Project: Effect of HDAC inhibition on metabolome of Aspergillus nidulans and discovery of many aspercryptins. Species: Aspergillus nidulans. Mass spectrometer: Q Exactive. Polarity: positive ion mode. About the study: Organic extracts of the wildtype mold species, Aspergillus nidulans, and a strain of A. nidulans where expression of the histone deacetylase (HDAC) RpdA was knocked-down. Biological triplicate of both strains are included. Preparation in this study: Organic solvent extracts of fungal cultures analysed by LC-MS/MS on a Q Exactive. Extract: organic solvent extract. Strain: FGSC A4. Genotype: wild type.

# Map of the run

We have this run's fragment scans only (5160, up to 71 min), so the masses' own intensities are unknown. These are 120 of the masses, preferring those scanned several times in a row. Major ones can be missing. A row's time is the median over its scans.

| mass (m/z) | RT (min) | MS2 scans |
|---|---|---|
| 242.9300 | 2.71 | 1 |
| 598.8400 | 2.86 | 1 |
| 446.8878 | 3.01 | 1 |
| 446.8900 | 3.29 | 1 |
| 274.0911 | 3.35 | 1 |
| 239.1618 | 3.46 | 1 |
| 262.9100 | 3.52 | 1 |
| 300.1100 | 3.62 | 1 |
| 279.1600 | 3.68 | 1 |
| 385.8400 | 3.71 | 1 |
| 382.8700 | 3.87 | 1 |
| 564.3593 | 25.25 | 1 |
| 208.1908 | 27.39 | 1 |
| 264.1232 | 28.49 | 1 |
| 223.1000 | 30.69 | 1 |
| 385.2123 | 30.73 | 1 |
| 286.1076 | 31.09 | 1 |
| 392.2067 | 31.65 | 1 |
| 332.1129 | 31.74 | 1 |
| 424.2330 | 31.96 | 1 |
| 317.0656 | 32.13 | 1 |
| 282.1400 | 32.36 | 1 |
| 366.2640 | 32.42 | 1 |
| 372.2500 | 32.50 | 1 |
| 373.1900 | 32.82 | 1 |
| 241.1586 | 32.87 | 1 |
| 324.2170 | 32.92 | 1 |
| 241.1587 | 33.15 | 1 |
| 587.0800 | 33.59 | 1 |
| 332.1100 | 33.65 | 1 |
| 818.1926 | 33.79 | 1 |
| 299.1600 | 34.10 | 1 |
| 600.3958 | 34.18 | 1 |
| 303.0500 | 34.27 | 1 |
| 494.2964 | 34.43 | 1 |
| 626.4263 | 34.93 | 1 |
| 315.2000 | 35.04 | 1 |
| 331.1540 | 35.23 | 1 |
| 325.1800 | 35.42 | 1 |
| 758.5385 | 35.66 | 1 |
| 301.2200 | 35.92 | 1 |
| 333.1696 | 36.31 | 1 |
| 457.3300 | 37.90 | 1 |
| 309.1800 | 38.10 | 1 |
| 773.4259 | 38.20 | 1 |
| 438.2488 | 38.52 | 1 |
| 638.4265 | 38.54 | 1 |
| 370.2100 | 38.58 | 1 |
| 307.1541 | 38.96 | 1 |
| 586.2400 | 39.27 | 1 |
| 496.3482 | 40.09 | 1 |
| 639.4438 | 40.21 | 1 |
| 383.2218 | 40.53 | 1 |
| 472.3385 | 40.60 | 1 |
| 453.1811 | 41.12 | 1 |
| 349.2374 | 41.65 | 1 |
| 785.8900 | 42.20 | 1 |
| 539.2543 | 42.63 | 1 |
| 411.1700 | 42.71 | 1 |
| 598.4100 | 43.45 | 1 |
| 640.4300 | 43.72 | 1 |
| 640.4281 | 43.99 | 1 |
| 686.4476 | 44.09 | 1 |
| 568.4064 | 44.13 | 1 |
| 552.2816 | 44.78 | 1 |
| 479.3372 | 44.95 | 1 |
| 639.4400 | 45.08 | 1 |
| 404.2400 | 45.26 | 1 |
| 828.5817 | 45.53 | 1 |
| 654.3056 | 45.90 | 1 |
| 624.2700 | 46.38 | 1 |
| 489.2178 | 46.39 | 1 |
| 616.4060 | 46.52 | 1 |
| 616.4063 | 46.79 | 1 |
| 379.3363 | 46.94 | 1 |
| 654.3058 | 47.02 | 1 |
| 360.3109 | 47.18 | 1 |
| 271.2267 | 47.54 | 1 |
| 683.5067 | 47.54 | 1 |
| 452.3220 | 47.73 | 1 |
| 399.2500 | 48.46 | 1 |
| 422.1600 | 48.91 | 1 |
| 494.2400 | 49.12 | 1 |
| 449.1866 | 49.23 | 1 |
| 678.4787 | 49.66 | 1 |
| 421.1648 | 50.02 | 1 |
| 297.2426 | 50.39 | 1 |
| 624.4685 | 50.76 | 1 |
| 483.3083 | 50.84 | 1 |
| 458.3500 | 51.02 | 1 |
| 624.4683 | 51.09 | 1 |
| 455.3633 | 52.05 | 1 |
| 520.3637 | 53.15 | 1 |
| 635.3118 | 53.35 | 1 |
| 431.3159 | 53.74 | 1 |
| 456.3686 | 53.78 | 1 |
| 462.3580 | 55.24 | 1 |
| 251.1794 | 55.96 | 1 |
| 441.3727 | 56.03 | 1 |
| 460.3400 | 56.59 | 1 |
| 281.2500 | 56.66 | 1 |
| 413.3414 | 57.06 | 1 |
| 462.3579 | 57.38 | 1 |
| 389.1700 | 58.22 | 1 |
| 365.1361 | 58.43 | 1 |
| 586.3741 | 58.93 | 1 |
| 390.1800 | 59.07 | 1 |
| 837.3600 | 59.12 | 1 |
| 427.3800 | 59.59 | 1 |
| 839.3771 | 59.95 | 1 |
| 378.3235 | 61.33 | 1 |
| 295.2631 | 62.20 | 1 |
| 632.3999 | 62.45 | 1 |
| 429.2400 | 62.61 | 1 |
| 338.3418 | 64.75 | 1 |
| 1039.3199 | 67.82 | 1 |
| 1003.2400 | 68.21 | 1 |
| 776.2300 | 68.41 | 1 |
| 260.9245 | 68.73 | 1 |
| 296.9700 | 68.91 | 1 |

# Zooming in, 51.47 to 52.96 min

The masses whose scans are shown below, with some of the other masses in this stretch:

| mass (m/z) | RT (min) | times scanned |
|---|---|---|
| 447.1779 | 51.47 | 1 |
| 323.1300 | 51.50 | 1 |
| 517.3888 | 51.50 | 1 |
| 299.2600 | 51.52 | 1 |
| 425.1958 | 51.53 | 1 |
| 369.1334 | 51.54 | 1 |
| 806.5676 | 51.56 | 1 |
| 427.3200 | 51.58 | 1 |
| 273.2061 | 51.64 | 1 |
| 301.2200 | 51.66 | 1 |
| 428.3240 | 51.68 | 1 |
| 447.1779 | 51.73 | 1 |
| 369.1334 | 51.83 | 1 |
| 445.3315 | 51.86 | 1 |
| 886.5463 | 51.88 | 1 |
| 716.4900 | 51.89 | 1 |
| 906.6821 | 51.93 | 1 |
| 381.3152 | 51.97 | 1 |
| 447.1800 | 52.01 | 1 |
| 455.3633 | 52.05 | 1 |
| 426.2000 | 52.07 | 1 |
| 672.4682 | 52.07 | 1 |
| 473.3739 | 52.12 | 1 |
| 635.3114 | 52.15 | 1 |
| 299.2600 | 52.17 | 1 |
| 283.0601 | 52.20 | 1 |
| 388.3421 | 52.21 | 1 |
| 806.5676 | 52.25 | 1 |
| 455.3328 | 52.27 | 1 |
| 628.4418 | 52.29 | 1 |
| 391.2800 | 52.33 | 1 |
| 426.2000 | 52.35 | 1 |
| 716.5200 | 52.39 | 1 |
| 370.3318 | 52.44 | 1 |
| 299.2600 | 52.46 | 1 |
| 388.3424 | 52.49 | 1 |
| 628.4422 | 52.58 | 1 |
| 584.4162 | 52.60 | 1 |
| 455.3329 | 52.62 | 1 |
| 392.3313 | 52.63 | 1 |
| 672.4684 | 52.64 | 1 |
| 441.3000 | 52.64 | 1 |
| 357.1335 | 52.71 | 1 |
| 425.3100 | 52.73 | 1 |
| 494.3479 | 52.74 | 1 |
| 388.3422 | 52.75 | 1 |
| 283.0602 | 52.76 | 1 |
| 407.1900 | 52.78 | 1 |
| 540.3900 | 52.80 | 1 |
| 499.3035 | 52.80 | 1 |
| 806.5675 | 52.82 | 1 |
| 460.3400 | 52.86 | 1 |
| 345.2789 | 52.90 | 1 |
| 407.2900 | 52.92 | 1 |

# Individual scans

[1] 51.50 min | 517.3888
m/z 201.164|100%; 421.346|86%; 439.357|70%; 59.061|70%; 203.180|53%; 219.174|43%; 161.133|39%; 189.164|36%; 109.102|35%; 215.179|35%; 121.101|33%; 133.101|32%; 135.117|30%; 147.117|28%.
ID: Level 3: related to the [M+H]+ ion of 2a-Acetoxy-3,22-stictandione, CC(=O)OC1CC2(C)C(CCC3(C)C2CCC2C4(C)CCC(C)(C)C(=O)C4CCC23C)C(C)(C)C1=O, with +H2O (+18.0106 Da). That gives C32H53O5+. Reads as water added: a hydrated form, or a less dehydrated ion of the same compound. The formula is firmer than the structure.
Peak assignments: m/z 439.357 C30H47O2+ loss of C2H6O3; m/z 421.346 C30H45O+; m/z 219.174 C15H23O+; m/z 215.179 C16H23+; m/z 203.180 C15H23+; m/z 201.164 C15H21+; m/z 189.164 C14H21+; m/z 161.133 C12H17+; m/z 147.117 C11H15+; m/z 135.117 C10H15+; m/z 133.101 C10H13+; m/z 121.101 C9H13+; m/z 109.102 C8H13+

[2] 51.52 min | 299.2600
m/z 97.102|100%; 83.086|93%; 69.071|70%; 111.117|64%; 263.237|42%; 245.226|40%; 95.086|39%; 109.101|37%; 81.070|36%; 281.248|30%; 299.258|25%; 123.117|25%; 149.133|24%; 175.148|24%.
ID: Ion formula C18H35O3+; adduct and structure open.
Peak assignments: m/z 299.258 C18H35O3+ (precursor); m/z 281.248 C18H33O2+ loss of H2O; m/z 263.237 C18H31O+ loss of 2 H2O; m/z 245.226 C18H29+ loss of 3 H2O; m/z 149.133 C11H17+; m/z 123.117 C9H15+; m/z 111.117 C8H15+; m/z 109.101 C8H13+; m/z 97.102 C7H13+; m/z 95.086 C7H11+; m/z 83.086 C6H11+; m/z 81.070 C6H9+; m/z 69.071 C5H9+

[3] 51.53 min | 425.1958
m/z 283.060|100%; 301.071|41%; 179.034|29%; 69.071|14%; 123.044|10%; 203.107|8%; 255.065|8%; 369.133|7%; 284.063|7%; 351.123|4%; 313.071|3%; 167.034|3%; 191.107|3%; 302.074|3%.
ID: Ion formula C25H29O6+; adduct and structure open.
Peak assignments: m/z 369.133 C21H21O6+ loss of C4H8; m/z 301.071 C16H13O6+; m/z 283.060 C16H11O5+; m/z 255.065 C15H11O4+; m/z 203.107 C13H15O2+; m/z 179.034 C9H7O4+; m/z 123.044 C7H7O2+; m/z 69.071 C5H9+

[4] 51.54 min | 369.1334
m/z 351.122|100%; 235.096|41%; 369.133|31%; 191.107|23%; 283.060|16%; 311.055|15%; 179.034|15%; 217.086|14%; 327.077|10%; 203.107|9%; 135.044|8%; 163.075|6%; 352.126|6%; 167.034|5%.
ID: Ion formula C21H21O6+; adduct and structure open.
Peak assignments: m/z 369.133 C21H21O6+ (precursor); m/z 351.122 C21H19O5+ loss of H2O; m/z 311.055 C17H11O6+ loss of C4H10; m/z 283.060 C16H11O5+ loss of C5H10O; m/z 235.096 C13H15O4+; m/z 217.086 C13H13O3+; m/z 203.107 C13H15O2+; m/z 191.107 C12H15O2+; m/z 179.034 C9H7O4+; m/z 167.034 C8H7O4+; m/z 163.075 C10H11O2+; m/z 135.044 C8H7O2+

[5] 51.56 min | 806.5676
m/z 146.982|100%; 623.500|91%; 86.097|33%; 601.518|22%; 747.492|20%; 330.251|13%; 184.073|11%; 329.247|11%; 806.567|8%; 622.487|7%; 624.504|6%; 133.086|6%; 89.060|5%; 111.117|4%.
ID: Tentative composition C44H82NNaO8P+. Likely class: Glycerophospholipids.
Peak assignments: m/z 806.567 C44H82NNaO8P+ (precursor); m/z 146.982 C2H5NaO4P+; m/z 111.117 C8H15+; m/z 86.097 C5H12N+

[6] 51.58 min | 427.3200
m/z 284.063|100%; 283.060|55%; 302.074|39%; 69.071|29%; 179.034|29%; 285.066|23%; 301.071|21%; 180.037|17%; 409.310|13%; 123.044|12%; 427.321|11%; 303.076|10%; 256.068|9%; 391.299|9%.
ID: Tentative composition C28H43O3+. This scan alone may not settle the call. Some main peaks are unassigned, so the spectrum may be mixed.

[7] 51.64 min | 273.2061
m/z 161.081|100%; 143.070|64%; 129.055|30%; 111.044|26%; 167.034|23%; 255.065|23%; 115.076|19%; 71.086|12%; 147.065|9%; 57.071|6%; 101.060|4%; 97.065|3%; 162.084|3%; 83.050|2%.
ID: Likely formula C15H28O4 ([M+H]+, ion C15H29O4+). Likely class: Fatty Acyls.
Peak assignments: m/z 161.081 C7H13O4+; m/z 147.065 C6H11O4+; m/z 143.070 C7H11O3+; m/z 129.055 C6H9O3+; m/z 115.076 C6H11O2+; m/z 111.044 C6H7O2+; m/z 71.086 C5H11+; m/z 57.071 C4H9+

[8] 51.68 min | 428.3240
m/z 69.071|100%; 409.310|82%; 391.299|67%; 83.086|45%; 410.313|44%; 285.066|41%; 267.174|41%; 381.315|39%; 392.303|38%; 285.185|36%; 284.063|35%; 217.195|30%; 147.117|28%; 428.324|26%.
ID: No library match. No confident formula. Neutral losses: H2O to 410.313, 2 H2O to 392.303. Fragments with one fitting formula: 147.117 C11H15+, 83.086 C6H11+, 69.071 C5H9+.

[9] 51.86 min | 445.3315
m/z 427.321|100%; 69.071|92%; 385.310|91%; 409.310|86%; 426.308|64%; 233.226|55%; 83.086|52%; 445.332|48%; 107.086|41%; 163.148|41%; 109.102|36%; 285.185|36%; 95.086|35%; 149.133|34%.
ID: Ion formula C28H45O4+; adduct and structure open.
Peak assignments: m/z 445.332 C28H45O4+ (precursor); m/z 427.321 C28H43O3+ loss of H2O; m/z 409.310 C28H41O2+ loss of 2 H2O; m/z 385.310 C26H41O2+ loss of C2H4O2; m/z 285.185 C19H25O2+; m/z 233.226 C17H29+; m/z 163.148 C12H19+; m/z 149.133 C11H17+; m/z 109.102 C8H13+; m/z 107.086 C8H11+; m/z 95.086 C7H11+; m/z 83.086 C6H11+; m/z 69.071 C5H9+

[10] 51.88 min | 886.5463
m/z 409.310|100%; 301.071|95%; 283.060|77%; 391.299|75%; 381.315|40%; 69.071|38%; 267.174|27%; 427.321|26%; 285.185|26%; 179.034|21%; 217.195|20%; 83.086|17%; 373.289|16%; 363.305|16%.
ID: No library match. No confident formula. Fragments with one fitting formula: 83.086 C6H11+, 69.071 C5H9+.

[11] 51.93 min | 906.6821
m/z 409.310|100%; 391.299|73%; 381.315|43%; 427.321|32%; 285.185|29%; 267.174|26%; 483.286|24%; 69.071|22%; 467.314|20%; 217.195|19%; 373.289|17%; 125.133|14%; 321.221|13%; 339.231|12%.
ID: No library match. No confident formula. Fragments with one fitting formula: 125.133 C9H17+, 69.071 C5H9+.

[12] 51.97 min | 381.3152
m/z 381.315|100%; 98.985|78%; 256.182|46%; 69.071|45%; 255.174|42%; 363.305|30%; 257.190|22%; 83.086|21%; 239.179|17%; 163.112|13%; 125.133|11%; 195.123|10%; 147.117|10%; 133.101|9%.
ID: Tentative composition C27H41O+.
Peak assignments: m/z 381.315 C27H41O+ (precursor); m/z 363.305 C27H39+ loss of H2O; m/z 257.190 C18H25O+; m/z 256.182 C18H24O+•; m/z 255.174 C18H23O+; m/z 239.179 C18H23+; m/z 163.112 C11H15O+; m/z 147.117 C11H15+; m/z 133.101 C10H13+; m/z 125.133 C9H17+; m/z 83.086 C6H11+; m/z 69.071 C5H9+
Chance of each structure: CC(C)=CCCC(C)C1CCC2C3=CCC4CC(=O)C=CC4(C)C3CCC21C as [M+H]+: 0.10; Secalciferol, C=C1CCC(O)CC1=CC=C1CCCC2(C)C1CCC2C(C)CCC(O)C(C)(C)O as [M+H-2H2O]+: 0.07; CC(C)=CCCC(C)C1CCC2C3C=CC4=CC(=O)CCC4(C)C3CCC12C as [M+H]+: 0.07; other: 0.76

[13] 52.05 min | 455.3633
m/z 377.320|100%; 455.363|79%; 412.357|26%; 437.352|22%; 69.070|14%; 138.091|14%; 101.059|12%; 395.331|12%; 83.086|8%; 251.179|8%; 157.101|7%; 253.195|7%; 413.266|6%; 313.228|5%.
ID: Tentative composition C29H47N2O2+.
Peak assignments: m/z 455.363 C29H47N2O2+ (precursor); m/z 437.352 C29H45N2O+ loss of H2O; m/z 412.357 C28H46NO+ loss of HNCO; m/z 395.331 C28H43O+ loss of CH4N2O; m/z 377.320 C28H41+ loss of CH6N2O2; m/z 313.228 C20H29N2O+; m/z 251.179 C19H23+; m/z 157.101 C12H13+; m/z 138.091 C8H12NO+; m/z 101.059 C5H9O2+; m/z 83.086 C6H11+; m/z 69.070 C5H9+

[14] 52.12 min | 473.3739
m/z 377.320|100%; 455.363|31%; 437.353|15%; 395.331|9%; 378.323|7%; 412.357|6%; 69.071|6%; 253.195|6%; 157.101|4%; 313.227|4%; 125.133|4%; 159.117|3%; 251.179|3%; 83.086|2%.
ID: Ion formula C29H49N2O3+; adduct and structure open. Likely class: Steroids and steroid derivatives.
Peak assignments: m/z 455.363 C29H47N2O2+ loss of H2O; m/z 437.353 C29H45N2O+ loss of 2 H2O; m/z 412.357 C28H46NO+ loss of CH3NO2; m/z 395.331 C28H43O+ loss of CH6N2O2; m/z 377.320 C28H41+; m/z 253.195 C19H25+; m/z 69.071 C5H9+

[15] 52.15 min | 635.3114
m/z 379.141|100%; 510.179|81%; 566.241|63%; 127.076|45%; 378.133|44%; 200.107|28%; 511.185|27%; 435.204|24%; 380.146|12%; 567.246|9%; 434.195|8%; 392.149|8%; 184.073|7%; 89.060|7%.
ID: Tentative composition C39H43N2O6+.
Peak assignments: m/z 566.241 C34H34N2O6+•; m/z 510.179 C30H26N2O6+•; m/z 435.204 C26H29NO5+•; m/z 392.149 C23H22NO5+; m/z 379.141 C22H21NO5+•; m/z 378.133 C22H20NO5+; m/z 200.107 C13H14NO+; m/z 127.076 C7H11O2+

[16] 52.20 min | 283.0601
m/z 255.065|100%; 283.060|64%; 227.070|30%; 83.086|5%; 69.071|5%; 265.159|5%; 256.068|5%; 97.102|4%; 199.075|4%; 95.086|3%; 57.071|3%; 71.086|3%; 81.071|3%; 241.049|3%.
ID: Ion formula C16H11O5+; adduct and structure open.
Peak assignments: m/z 283.060 C16H11O5+ (precursor); m/z 255.065 C15H11O4+ loss of CO; m/z 227.070 C14H11O3+ loss of C2O2

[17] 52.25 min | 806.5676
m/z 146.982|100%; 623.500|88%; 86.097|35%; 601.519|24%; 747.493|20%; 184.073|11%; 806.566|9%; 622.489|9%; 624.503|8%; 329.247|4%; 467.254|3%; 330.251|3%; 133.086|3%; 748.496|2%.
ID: Tentative composition C44H82NNaO8P+. Likely class: Glycerophospholipids.
Peak assignments: m/z 806.566 C44H82NNaO8P+ (precursor); m/z 747.493 C41H73NaO8P+ loss of C3H9N; m/z 146.982 C2H5NaO4P+; m/z 86.097 C5H12N+

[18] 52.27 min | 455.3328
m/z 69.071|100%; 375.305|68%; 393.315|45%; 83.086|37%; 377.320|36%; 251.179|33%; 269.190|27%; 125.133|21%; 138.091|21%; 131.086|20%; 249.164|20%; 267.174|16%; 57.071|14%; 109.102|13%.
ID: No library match. Tentative formulas, best first: C33H43O+ 0.30. Fragments with one fitting formula: 131.086 C10H11+, 125.133 C9H17+, 109.102 C8H13+, 83.086 C6H11+, 69.071 C5H9+, 57.071 C4H9+.

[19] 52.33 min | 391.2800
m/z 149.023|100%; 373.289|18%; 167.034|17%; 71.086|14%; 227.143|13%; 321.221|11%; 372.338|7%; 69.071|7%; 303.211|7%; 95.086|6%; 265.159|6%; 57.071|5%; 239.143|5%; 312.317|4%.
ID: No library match. No confident formula. Fragments with one fitting formula: 95.086 C7H11+, 71.086 C5H11+, 69.071 C5H9+, 57.071 C4H9+.

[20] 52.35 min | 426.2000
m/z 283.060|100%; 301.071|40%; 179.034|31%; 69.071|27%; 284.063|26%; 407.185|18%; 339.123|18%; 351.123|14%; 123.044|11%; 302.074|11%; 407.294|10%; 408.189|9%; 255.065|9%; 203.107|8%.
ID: Likely formula C25H28O6 ([M+H]+, ion C25H29O6+). What was isolated is the M+1 isotope of that ion.

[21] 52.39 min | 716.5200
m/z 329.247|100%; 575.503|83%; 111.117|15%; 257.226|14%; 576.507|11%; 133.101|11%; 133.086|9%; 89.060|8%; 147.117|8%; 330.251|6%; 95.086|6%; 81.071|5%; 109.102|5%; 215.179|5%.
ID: [M+H]+ of PE 34:2, C39H74NO8P (rule-based lipid annotation).
Peak assignments: m/z 575.503 C37H67O4+; m/z 329.247 C22H33O2+; m/z 257.226 C19H29+; m/z 215.179 C16H23+; m/z 147.117 C11H15+; m/z 133.101 C10H13+; m/z 111.117 C8H15+; m/z 109.102 C8H13+; m/z 95.086 C7H11+; m/z 81.071 C6H9+

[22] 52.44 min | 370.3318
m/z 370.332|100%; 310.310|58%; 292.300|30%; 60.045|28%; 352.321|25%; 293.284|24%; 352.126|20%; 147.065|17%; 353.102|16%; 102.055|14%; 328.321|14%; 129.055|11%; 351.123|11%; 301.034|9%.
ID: Ion formula C22H44NO3+; adduct and structure open.
Peak assignments: m/z 370.332 C22H44NO3+ (precursor); m/z 352.321 C22H42NO2+ loss of H2O; m/z 328.321 C20H42NO2+ loss of C2H2O; m/z 310.310 C20H40NO+ loss of C2H4O2; m/z 293.284 C20H37O+ loss of C2H7NO2; m/z 292.300 C20H38N+ loss of C2H6O3; m/z 129.055 C6H9O3+; m/z 102.055 C4H8NO2+; m/z 60.045 C2H6NO+

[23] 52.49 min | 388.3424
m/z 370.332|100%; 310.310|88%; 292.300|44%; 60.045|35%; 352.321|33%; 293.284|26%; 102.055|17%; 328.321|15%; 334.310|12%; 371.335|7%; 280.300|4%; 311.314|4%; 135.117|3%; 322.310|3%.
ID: Tentatively the lipid Cer 22:0;O3 (C22H45NO4, [M+H]+).
Peak assignments: m/z 370.332 C22H44NO3+ loss of H2O; m/z 352.321 C22H42NO2+ loss of 2 H2O; m/z 334.310 C22H40NO+ loss of 3 H2O; m/z 328.321 C20H42NO2+ loss of C2H4O2; m/z 310.310 C20H40NO+ loss of C2H6O3; m/z 293.284 C20H37O+; m/z 292.300 C20H38N+; m/z 280.300 C19H38N+; m/z 102.055 C4H8NO2+; m/z 60.045 C2H6NO+

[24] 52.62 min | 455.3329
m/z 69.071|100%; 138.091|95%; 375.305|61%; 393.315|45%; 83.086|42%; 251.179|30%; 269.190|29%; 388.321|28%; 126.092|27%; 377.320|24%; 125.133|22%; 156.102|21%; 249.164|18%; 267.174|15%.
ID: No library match. No confident formula. Fragments with one fitting formula: 126.092 C7H12NO+, 125.133 C9H17+, 83.086 C6H11+, 69.071 C5H9+.

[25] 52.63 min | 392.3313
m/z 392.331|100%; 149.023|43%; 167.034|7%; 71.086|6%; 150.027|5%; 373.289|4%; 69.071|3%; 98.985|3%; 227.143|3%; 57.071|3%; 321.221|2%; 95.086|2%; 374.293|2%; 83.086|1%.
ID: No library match. No confident formula. Fragments with one fitting formula: 71.086 C5H11+, 69.071 C5H9+, 57.071 C4H9+.

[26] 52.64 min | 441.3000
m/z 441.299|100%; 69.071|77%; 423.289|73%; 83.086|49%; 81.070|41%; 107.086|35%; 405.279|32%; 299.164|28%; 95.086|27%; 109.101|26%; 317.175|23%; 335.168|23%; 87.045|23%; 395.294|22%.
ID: Formula only (level 4): ion C28H41O4+; adduct uncertain.
Peak assignments: m/z 441.299 C28H41O4+ (precursor); m/z 423.289 C28H39O3+ loss of H2O; m/z 405.279 C28H37O2+ loss of 2 H2O; m/z 395.294 C27H39O2+ loss of CH2O2; m/z 317.175 C19H25O4+; m/z 299.164 C19H23O3+; m/z 109.101 C8H13+; m/z 107.086 C8H11+; m/z 95.086 C7H11+; m/z 87.045 C4H7O2+; m/z 83.086 C6H11+; m/z 81.070 C6H9+; m/z 69.071 C5H9+

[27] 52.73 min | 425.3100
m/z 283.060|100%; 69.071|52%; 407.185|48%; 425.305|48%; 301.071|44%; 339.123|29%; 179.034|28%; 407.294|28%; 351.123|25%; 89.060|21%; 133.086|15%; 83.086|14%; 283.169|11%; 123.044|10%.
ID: Tentative composition C21H45O8+. This spectrum alone may not be enough to confirm it. Some main peaks are unassigned, so the spectrum may be mixed.

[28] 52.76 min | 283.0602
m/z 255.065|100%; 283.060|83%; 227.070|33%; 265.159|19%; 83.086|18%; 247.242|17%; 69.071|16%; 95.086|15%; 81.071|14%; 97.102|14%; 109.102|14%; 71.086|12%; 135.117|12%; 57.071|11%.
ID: Ion formula C16H11O5+; adduct and structure open.

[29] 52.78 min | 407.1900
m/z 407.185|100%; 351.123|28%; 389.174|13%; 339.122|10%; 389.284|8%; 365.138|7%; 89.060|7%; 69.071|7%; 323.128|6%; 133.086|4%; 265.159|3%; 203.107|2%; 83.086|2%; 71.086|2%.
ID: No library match. No confident formula. Fragments with one fitting formula: 89.060 C4H9O2+, 83.086 C6H11+, 71.086 C5H11+, 69.071 C5H9+. Possible markers: 89.060 (polyethylene glycol unit).

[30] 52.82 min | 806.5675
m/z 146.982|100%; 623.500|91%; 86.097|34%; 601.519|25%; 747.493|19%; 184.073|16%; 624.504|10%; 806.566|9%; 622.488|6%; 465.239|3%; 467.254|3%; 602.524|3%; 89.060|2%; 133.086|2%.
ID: Tentative composition C44H82NNaO8P+. Likely class: Glycerophospholipids.
Peak assignments: m/z 806.566 C44H82NNaO8P+ (precursor); m/z 747.493 C41H73NaO8P+ loss of C3H9N; m/z 146.982 C2H5NaO4P+; m/z 86.097 C5H12N+

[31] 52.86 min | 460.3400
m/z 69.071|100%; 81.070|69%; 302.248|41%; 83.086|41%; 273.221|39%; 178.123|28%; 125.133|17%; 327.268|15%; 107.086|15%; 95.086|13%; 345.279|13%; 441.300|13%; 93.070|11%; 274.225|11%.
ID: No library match. No confident formula. Fragments with one fitting formula: 125.133 C9H17+, 107.086 C8H11+, 95.086 C7H11+, 93.070 C7H9+, 83.086 C6H11+, 81.070 C6H9+, 69.071 C5H9+.

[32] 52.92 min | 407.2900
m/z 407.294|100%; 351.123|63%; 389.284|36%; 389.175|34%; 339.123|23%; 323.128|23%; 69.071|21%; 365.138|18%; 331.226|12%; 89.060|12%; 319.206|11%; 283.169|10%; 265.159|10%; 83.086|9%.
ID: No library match. No confident formula. Fragments with one fitting formula: 89.060 C4H9O2+, 83.086 C6H11+, 69.071 C5H9+. Possible markers: 89.060 (polyethylene glycol unit).

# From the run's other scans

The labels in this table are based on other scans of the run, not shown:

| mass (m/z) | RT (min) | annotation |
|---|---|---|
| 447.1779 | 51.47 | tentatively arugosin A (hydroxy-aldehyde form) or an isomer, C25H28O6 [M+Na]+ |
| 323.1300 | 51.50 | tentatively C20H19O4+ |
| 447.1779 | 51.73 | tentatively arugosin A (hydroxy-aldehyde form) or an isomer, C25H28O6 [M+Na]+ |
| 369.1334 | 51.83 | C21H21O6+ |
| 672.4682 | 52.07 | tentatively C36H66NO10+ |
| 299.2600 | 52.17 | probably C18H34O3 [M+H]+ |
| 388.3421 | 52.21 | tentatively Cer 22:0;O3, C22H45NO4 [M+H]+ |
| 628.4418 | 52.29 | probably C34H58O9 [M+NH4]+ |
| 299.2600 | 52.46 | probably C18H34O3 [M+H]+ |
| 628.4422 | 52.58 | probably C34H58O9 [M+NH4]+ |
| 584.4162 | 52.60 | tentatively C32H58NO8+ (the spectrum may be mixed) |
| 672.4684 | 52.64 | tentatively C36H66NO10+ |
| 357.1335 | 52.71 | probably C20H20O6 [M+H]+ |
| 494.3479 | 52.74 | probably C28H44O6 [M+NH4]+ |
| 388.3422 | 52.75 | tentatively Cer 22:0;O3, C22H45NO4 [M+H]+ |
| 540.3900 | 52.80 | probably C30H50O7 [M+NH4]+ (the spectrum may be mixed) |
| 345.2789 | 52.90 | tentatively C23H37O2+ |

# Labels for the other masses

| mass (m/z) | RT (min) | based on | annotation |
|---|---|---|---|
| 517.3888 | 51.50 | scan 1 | C32H53O5+ |
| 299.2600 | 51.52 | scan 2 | C18H35O3+ |
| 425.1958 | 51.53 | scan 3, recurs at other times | C25H29O6+ (perhaps background, or a peak's tail) |
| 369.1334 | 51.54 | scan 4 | C21H21O6+ |
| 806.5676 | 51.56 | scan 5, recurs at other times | tentatively C44H82NNaO8P+ (perhaps background, or a peak's tail) |
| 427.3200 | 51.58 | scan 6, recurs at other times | tentatively C28H43O3+ (the spectrum may be mixed) (perhaps background, or a peak's tail) |
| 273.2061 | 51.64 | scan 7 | probably C15H28O4 [M+H]+ |
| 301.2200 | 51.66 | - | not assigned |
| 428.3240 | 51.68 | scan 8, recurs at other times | not assigned (perhaps background, or a peak's tail) |
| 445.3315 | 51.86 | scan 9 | C28H45O4+ |
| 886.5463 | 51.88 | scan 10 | not assigned |
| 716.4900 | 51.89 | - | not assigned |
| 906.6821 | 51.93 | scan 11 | not assigned |
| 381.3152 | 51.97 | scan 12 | tentatively C27H41O+ |
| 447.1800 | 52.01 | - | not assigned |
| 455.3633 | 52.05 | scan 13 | tentatively C29H47N2O2+ |
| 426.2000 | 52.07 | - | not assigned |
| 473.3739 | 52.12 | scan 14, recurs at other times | C29H49N2O3+ (perhaps background, or a peak's tail) |
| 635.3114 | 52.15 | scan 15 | tentatively C39H43N2O6+ |
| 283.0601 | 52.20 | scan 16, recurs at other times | C16H11O5+ (perhaps background, or a peak's tail) |
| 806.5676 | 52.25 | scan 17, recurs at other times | tentatively C44H82NNaO8P+ (perhaps background, or a peak's tail) |
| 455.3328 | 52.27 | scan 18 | not assigned |
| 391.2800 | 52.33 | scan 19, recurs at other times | not assigned (perhaps background, or a peak's tail) |
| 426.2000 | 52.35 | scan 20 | perhaps an isotope peak of C25H29O6+ |
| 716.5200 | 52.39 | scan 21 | PE 34:2, C39H74NO8P [M+H]+ |
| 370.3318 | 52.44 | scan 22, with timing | probably [M+H-H2O]+ of the molecule that gives 388.3424 (tentatively Cer 22:0;O3) |
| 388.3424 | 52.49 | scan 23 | tentatively Cer 22:0;O3, C22H45NO4 [M+H]+ |
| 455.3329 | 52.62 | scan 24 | not assigned |
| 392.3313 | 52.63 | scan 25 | not assigned |
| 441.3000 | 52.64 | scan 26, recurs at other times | C28H41O4+ (perhaps background, or a peak's tail) |
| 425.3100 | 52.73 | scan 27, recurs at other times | tentatively C21H45O8+ (the spectrum may be mixed) (perhaps background, or a peak's tail) |
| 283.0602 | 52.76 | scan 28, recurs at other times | probably C16H11O5+ (perhaps background, or a peak's tail) |
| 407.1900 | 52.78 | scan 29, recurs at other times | not assigned (perhaps background, or a peak's tail) |
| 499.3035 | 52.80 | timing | probably [M+Na]+ of the molecule that gives 494.3479 (C28H44O6) |
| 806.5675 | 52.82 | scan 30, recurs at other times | tentatively C44H82NNaO8P+ (perhaps background, or a peak's tail) |
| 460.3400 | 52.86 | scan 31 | not assigned |
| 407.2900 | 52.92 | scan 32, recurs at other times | not assigned (perhaps background, or a peak's tail) |

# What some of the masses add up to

- At 52.49 min, 2 masses probably come from one molecule, tentatively Cer 22:0;O3 (C22H45NO4): 388.3424 [M+H]+ and 370.3318 [M+H-H2O]+.
- At 52.74 min, 2 masses probably come from one molecule, C28H44O6: 494.3479 [M+NH4]+ and 499.3035 [M+Na]+.